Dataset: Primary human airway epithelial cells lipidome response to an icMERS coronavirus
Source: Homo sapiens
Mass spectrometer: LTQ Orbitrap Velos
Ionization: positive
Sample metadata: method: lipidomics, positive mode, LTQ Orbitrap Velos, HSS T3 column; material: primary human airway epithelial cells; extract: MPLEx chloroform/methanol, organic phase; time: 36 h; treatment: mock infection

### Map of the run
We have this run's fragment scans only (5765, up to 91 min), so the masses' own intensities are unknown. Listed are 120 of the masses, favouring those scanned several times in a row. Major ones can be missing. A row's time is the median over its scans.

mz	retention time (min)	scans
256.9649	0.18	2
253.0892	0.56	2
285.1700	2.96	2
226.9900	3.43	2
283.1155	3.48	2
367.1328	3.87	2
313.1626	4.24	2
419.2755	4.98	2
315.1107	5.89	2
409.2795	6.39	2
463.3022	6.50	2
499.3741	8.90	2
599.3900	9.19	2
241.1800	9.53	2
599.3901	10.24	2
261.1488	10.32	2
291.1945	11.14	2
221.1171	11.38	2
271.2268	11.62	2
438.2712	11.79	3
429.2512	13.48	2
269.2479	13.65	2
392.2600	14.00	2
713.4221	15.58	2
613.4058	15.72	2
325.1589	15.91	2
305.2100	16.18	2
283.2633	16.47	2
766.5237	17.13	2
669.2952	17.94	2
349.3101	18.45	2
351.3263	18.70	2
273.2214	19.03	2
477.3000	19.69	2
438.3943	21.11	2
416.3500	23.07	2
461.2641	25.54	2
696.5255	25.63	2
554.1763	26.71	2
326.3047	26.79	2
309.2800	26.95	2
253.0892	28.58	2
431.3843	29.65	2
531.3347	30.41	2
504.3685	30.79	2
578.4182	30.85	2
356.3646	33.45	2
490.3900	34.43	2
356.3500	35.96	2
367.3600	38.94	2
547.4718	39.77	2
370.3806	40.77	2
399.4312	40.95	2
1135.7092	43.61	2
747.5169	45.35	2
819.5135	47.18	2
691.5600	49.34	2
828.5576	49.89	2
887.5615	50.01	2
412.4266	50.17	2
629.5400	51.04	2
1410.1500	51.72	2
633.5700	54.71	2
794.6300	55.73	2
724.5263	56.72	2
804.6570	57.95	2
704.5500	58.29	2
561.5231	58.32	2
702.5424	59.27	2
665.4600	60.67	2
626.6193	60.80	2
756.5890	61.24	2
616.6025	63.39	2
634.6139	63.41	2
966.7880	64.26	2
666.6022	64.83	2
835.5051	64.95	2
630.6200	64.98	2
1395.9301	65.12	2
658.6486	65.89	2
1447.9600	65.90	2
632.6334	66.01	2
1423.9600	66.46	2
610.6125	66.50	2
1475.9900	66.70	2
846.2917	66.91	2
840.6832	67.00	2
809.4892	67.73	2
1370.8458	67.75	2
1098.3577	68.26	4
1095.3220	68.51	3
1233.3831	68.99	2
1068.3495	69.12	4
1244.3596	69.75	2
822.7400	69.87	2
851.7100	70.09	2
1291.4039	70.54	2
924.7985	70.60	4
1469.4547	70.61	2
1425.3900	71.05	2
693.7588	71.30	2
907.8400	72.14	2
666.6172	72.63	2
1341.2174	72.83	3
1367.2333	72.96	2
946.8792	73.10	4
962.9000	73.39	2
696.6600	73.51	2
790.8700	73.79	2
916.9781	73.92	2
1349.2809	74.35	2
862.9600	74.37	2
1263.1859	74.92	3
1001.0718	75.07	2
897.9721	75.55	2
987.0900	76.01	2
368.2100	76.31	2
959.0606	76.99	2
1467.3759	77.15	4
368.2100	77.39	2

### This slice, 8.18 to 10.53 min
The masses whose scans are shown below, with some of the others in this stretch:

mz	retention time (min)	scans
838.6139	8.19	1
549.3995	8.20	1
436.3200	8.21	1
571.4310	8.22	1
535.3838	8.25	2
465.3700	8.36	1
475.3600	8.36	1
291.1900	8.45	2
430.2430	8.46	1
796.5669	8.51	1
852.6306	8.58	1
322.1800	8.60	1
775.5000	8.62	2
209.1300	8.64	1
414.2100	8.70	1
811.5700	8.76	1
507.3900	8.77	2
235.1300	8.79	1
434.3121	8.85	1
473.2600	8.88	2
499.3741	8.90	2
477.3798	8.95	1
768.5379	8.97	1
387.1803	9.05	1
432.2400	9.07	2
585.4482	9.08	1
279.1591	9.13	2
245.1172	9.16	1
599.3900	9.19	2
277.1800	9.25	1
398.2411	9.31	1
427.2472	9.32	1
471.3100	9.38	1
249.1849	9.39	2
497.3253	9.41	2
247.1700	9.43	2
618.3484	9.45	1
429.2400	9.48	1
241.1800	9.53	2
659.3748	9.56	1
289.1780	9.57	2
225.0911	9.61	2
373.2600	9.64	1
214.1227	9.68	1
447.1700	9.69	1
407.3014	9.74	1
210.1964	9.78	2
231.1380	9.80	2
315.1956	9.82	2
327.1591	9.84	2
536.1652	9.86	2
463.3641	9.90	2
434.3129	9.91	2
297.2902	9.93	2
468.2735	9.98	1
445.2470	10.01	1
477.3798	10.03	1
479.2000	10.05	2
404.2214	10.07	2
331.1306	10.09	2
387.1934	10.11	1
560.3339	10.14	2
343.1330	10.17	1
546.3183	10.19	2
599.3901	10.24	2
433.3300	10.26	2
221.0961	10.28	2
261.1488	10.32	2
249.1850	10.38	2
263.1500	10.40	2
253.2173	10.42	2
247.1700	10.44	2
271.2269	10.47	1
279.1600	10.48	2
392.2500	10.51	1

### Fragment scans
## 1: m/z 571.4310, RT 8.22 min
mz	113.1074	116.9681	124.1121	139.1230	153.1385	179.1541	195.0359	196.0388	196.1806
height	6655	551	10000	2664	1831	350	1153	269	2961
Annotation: Low-mass fragments fit 153.1385 C9H17N2+, 139.1230 C8H15N2+, 124.1121 C8H14N+, 113.1074 C6H13N2+. Formula: undetermined. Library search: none.

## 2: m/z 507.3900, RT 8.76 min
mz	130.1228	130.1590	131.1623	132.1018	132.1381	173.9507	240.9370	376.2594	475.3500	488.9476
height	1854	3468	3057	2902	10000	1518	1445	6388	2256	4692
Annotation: Low-mass fragments fit 132.1381 C7H18NO+, 130.1590 C8H20N+. Formula: undetermined. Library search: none.

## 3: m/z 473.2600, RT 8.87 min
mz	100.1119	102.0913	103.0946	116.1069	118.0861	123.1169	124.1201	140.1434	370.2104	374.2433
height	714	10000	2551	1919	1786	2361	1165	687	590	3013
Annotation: Low-mass fragments fit 140.1434 C9H18N+, 123.1169 C9H15+, 118.0861 C5H12NO2+, 100.1119 C6H14N+. Formula: undetermined. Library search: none.

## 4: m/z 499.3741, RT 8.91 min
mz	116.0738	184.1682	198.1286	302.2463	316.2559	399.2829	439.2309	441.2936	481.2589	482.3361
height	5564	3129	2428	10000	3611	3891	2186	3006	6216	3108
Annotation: Ion formula C27H51N2O6+; adduct and structure open. This scan alone may not settle the call.

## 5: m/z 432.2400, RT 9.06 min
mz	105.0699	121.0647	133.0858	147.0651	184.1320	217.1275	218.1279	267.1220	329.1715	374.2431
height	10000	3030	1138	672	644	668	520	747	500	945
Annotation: Tentative composition C24H34NO6+. (p = 0.79).
Ranked candidates for C24H30O6 [M+NH4]+:
- Cc1ccc(C2OC3COC(c4ccc(C(C)C)cc4)OC3C(C(O)CO)O2)cc1 (in silico): 0.11
- something else: 0.89
Fragment ions:
- 105.0699: C8H9+
- 121.0647: C8H9O+
- 147.0651: C6H11O4+
- 184.1320: C10H18NO2+
- 267.1220: C14H19O5+

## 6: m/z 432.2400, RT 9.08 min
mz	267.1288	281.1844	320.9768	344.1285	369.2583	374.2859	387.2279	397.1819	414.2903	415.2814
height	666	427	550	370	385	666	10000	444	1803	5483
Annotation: Tentative composition C24H34NO6+. This scan alone may not settle the call. Some main peaks are unassigned, so the spectrum may be mixed.

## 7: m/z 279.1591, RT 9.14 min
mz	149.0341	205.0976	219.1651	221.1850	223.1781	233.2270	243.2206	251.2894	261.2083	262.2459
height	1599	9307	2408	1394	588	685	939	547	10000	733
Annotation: Ion formula C16H23O4+; adduct and structure open. This scan alone may not settle the call. Some main peaks are unassigned, so the spectrum may be mixed.

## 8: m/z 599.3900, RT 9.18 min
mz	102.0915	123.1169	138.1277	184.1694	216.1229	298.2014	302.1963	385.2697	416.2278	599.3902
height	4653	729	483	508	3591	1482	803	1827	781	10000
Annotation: Low-mass fragments fit 138.1277 C9H16N+, 123.1169 C9H15+. Formula: undetermined. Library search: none.

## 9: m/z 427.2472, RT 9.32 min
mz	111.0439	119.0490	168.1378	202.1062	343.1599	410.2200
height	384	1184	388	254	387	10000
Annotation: Precursor loses NH3 to 410.2200. Ranked ion formulas (unconfirmed): C18H39N2O7S+, score 0.14. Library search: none.

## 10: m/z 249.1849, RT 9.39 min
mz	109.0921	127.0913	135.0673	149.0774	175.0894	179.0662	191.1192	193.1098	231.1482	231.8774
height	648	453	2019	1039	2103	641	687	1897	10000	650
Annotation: Ion formula C16H25O2+; adduct and structure open. This scan alone may not settle the call. Some main peaks are unassigned, so the spectrum may be mixed.

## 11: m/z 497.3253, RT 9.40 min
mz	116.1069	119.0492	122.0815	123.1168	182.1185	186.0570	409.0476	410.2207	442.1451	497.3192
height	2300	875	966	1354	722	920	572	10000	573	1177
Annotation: Low-mass fragments fit 123.1168 C9H15+, 122.0815 C4H12NO3+. Formula: undetermined. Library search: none.

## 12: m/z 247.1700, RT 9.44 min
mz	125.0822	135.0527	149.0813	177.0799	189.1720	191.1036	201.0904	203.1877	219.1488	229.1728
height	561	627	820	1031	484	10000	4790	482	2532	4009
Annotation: Ion formula C16H23O2+; adduct and structure open. This scan alone may not settle the call. Some main peaks are unassigned, so the spectrum may be mixed.

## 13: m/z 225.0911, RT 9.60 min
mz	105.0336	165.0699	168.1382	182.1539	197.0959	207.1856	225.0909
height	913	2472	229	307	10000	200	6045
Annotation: Tentatively methyl 2-hydroxy-2,2-diphenylacetate, COC(=O)C(O)(c1ccccc1)c1ccccc1 (C15H14O3, [M+H-H2O]+). (p = 0.69).
Ranked candidates for C15H14O3 [M+H-H2O]+:
- methyl 2-hydroxy-2,2-diphenylacetate, COC(=O)C(O)(c1ccccc1)c1ccccc1: 0.69
- something else: 0.31
Fragment ions:
- 105.0336: C7H5O+
- 165.0699: C13H9+ (C2H4O2 lost)
- 197.0959: C14H13O+ (CO lost)
- 225.0909: C15H13O2+ precursor

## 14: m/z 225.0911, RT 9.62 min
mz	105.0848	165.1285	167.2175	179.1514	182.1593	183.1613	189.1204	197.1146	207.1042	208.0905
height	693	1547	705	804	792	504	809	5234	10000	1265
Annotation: Ion formula C15H13O2+; adduct and structure open. This scan alone may not settle the call. Some main peaks are unassigned, so the spectrum may be mixed.

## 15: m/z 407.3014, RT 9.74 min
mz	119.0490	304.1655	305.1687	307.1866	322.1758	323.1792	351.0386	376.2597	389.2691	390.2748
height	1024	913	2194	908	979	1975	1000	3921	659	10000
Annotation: Tentative composition C22H39N4O3+. (p = 0.63).
Fragment ions:
- 119.0490: C8H7O+
- 376.2597: C21H34N3O3+ (CH5N lost)
- 390.2748: C22H36N3O3+ (NH3 lost)

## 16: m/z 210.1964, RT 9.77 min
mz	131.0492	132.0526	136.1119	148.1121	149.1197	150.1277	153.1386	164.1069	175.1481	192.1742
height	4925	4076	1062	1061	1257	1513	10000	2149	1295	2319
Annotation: Tentative composition C12H24N3+. The call may need more than this one scan.

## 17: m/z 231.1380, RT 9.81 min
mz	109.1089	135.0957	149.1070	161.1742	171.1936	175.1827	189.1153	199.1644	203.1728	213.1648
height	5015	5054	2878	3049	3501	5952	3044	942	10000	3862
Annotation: Ion formula C15H19O2+; adduct and structure open. This scan alone may not settle the call. Some main peaks are unassigned, so the spectrum may be mixed.

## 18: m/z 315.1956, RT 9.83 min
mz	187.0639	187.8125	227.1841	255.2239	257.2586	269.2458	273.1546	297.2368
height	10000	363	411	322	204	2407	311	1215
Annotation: Ion formula C20H27O3+; adduct and structure open. This scan alone may not settle the call. Some main peaks are unassigned, so the spectrum may be mixed.

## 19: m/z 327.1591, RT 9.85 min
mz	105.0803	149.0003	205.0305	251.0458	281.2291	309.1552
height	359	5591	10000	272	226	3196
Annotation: Ion formula C20H23O4+; adduct and structure open. This scan alone may not settle the call. Some main peaks are unassigned, so the spectrum may be mixed.

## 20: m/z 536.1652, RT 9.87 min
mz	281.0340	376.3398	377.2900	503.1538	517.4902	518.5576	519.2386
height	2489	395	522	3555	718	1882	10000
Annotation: Reads as siloxane background ion. This scan alone may not settle the call. (p = 0.93)

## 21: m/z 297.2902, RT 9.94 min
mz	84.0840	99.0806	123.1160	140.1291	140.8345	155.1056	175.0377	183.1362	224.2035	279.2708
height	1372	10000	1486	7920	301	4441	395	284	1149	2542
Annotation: Tentative composition C18H37N2O+. Some main peaks are unassigned, so the spectrum may be mixed.

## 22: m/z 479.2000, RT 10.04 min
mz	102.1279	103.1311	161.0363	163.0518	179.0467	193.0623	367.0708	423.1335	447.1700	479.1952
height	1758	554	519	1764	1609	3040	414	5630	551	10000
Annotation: Tentative composition C21H37O8P2+. (p = 0.63).
Fragment ions:
- 161.0363: C6H10O3P+
- 163.0518: C6H12O3P+
- 179.0467: C6H12O4P+
- 193.0623: C7H14O4P+
- 367.0708: C13H21O8P2+
- 423.1335: C17H29O8P2+ (C4H8 lost)
- 447.1700: C20H33O7P2+ (CH4O lost)
- 479.1952: C21H37O8P2+ precursor

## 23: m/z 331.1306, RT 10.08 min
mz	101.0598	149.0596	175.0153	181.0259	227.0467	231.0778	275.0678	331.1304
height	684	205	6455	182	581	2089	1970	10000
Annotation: Tentative composition C15H24O6P+. (p = 0.50).
Ranked candidates for C15H23O6P [M+H]+:
- CCCCOP(=O)(OCC1(CO)COC1)Oc1ccccc1 (in silico): 0.15
- something else: 0.85
Fragment ions:
- 101.0598: C5H9O2+
- 175.0153: C6H8O4P+
- 227.0467: C10H12O4P+
- 231.0778: C10H16O4P+
- 275.0678: C11H16O6P+ (C4H8 lost)
- 331.1304: C15H24O6P+ precursor

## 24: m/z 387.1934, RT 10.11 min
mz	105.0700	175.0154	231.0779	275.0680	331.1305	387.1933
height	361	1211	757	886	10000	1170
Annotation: Precursor loses C4H8 to 331.1305. Ranked ion formulas (unconfirmed): C19H32O6P+, score 0.29. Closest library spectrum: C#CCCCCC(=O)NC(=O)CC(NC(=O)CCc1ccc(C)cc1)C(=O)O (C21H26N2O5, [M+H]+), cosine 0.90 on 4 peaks; too weak to name it.

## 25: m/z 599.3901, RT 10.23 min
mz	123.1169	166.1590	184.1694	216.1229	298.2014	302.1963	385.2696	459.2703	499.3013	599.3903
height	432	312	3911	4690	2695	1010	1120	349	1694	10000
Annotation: Low-mass fragments fit 166.1590 C11H20N+, 123.1169 C9H15+. Formula: undetermined. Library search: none.

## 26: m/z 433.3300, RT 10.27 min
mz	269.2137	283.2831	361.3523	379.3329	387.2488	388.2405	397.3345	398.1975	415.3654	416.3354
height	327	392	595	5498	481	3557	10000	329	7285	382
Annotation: Tentative composition C27H45O4+. Some main peaks are unassigned, so the spectrum may be mixed.

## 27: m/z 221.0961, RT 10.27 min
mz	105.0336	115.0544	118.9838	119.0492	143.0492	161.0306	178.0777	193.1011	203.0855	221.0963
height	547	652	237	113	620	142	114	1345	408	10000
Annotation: Likely formula C16H12O ([M+H]+, ion C16H13O+). (p = 0.89).
Ranked candidates for C16H12O [M+H]+:
- 2,5-diphenylfuran, c1ccc(-c2ccc(-c3ccccc3)o2)cc1: 0.46
- something else: 0.54
Fragment ions:
- 105.0336: C7H5O+
- 115.0544: C9H7+
- 119.0492: C8H7O+
- 143.0492: C10H7O+ (C6H6 lost)
- 193.1011: C15H13+ (CO lost)
- 203.0855: C16H11+ (H2O lost)
- 221.0963: C16H13O+ precursor

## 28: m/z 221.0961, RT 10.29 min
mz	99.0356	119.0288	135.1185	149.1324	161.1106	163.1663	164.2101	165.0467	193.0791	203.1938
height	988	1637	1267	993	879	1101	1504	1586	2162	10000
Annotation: Ion formula C16H13O+; adduct and structure open. This scan alone may not settle the call. Some main peaks are unassigned, so the spectrum may be mixed.

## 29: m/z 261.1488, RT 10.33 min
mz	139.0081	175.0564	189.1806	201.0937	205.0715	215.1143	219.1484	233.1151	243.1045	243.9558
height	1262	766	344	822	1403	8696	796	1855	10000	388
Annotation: Ion formula C16H21O3+; adduct and structure open. This scan alone may not settle the call. Some main peaks are unassigned, so the spectrum may be mixed.

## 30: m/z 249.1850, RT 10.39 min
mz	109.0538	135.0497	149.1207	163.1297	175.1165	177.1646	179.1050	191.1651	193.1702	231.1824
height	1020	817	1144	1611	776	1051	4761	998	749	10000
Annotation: Tentative composition C16H25O2+. Some main peaks are unassigned, so the spectrum may be mixed.

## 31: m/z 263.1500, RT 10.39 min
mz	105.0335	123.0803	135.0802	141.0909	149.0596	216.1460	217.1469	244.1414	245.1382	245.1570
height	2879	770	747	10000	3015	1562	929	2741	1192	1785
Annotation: Ranked ion formulas (unconfirmed): C13H19N4O2+, score 0.56. If right, neutral C13H18N4O2, [M+H]+. Assuming C13H19N4O2+: peaks explained: 245.1382 C13H17N4O+, 149.0596 C9H9O2+, 141.0909 C8H13O2+, 135.0802 C9H11O+, 123.0803 C8H11O+, 105.0335 C7H5O+. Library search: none.

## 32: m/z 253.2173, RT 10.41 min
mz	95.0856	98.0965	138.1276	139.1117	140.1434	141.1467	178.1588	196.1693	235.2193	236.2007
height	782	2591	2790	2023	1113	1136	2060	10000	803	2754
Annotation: Tentative composition C16H29O2+. The call may need more than this one scan.

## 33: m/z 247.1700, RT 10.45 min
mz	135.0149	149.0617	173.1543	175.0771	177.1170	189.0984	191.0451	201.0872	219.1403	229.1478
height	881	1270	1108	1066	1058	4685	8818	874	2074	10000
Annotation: Tentative composition C16H23O2+. This scan alone may not settle the call. Some main peaks are unassigned, so the spectrum may be mixed.

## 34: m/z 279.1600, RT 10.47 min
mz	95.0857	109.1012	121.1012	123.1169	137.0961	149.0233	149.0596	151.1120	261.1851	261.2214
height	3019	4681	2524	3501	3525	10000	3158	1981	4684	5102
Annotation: Likely formula C16H22O4 ([M+H]+, ion C16H23O4+). (p = 0.77).
Fragment ions:
- 95.0857: C7H11+
- 109.1012: C8H13+
- 121.1012: C9H13+
- 123.1169: C9H15+
- 137.0961: C9H13O+
- 149.0233: C8H5O3+
- 149.0596: C9H9O2+
- 151.1120: C10H15O+

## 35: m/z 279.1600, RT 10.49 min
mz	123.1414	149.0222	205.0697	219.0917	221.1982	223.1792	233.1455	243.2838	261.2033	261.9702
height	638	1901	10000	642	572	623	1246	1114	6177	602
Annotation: Tentative composition C16H23O4+. This scan alone may not settle the call. Some main peaks are unassigned, so the spectrum may be mixed.

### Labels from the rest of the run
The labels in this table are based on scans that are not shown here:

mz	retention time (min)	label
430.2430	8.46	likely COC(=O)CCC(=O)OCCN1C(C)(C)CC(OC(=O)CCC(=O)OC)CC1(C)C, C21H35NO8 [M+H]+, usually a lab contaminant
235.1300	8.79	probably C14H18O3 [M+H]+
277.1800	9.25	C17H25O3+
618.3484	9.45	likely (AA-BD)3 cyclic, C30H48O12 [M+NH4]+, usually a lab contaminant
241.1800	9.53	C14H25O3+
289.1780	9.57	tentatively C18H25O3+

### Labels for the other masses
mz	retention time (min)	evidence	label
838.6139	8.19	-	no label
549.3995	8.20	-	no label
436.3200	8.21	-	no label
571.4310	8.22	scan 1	no label
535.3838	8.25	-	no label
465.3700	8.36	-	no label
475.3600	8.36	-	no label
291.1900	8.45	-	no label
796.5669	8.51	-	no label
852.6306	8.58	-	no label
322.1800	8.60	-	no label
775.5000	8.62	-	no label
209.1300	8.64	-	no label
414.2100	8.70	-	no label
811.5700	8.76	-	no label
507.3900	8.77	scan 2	no label
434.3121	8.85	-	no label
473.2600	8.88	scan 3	no label
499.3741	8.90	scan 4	probably C27H51N2O6+
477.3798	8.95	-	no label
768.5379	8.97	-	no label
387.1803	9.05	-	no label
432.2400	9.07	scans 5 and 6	tentatively C24H34NO6+
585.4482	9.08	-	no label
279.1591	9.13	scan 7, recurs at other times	probably C16H23O4+ (the spectrum may be mixed) (perhaps background, or a peak's tail)
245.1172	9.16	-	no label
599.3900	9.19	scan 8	no label
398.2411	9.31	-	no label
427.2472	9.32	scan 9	no label
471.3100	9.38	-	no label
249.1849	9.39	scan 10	probably C16H25O2+ (the spectrum may be mixed)
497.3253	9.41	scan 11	no label
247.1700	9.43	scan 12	probably C16H23O2+ (the spectrum may be mixed)
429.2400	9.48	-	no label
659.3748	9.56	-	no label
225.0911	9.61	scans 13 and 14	tentatively methyl 2-hydroxy-2,2-diphenylacetate, C15H14O3 [M+H-H2O]+
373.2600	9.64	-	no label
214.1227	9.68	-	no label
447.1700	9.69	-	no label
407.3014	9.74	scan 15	tentatively C22H39N4O3+
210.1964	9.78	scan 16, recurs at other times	tentatively C12H24N3+ (perhaps background, or a peak's tail)
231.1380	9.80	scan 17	probably C15H19O2+ (the spectrum may be mixed)
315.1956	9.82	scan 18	probably C20H27O3+ (the spectrum may be mixed)
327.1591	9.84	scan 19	probably C20H23O4+ (the spectrum may be mixed)
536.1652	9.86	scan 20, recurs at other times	probably a siloxane background ion (perhaps background, or a peak's tail)
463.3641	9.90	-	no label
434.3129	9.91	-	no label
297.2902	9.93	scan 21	tentatively C18H37N2O+ (the spectrum may be mixed)
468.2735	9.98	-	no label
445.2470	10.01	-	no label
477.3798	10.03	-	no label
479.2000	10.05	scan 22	tentatively C21H37O8P2+
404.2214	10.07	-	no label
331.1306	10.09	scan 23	tentatively C15H24O6P+
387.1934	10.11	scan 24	no label
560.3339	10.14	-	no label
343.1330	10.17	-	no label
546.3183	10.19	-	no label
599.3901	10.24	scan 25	no label
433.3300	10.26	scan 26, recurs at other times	tentatively C27H45O4+ (the spectrum may be mixed) (perhaps background, or a peak's tail)
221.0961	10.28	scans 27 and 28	probably C16H12O [M+H]+
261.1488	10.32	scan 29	probably C16H21O3+ (the spectrum may be mixed)
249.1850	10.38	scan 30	tentatively C16H25O2+ (the spectrum may be mixed)
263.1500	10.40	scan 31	no label
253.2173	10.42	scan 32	tentatively C16H29O2+
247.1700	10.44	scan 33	tentatively C16H23O2+ (the spectrum may be mixed)
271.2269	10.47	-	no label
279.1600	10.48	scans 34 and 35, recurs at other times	probably C16H22O4 [M+H]+ (perhaps background, or a peak's tail)
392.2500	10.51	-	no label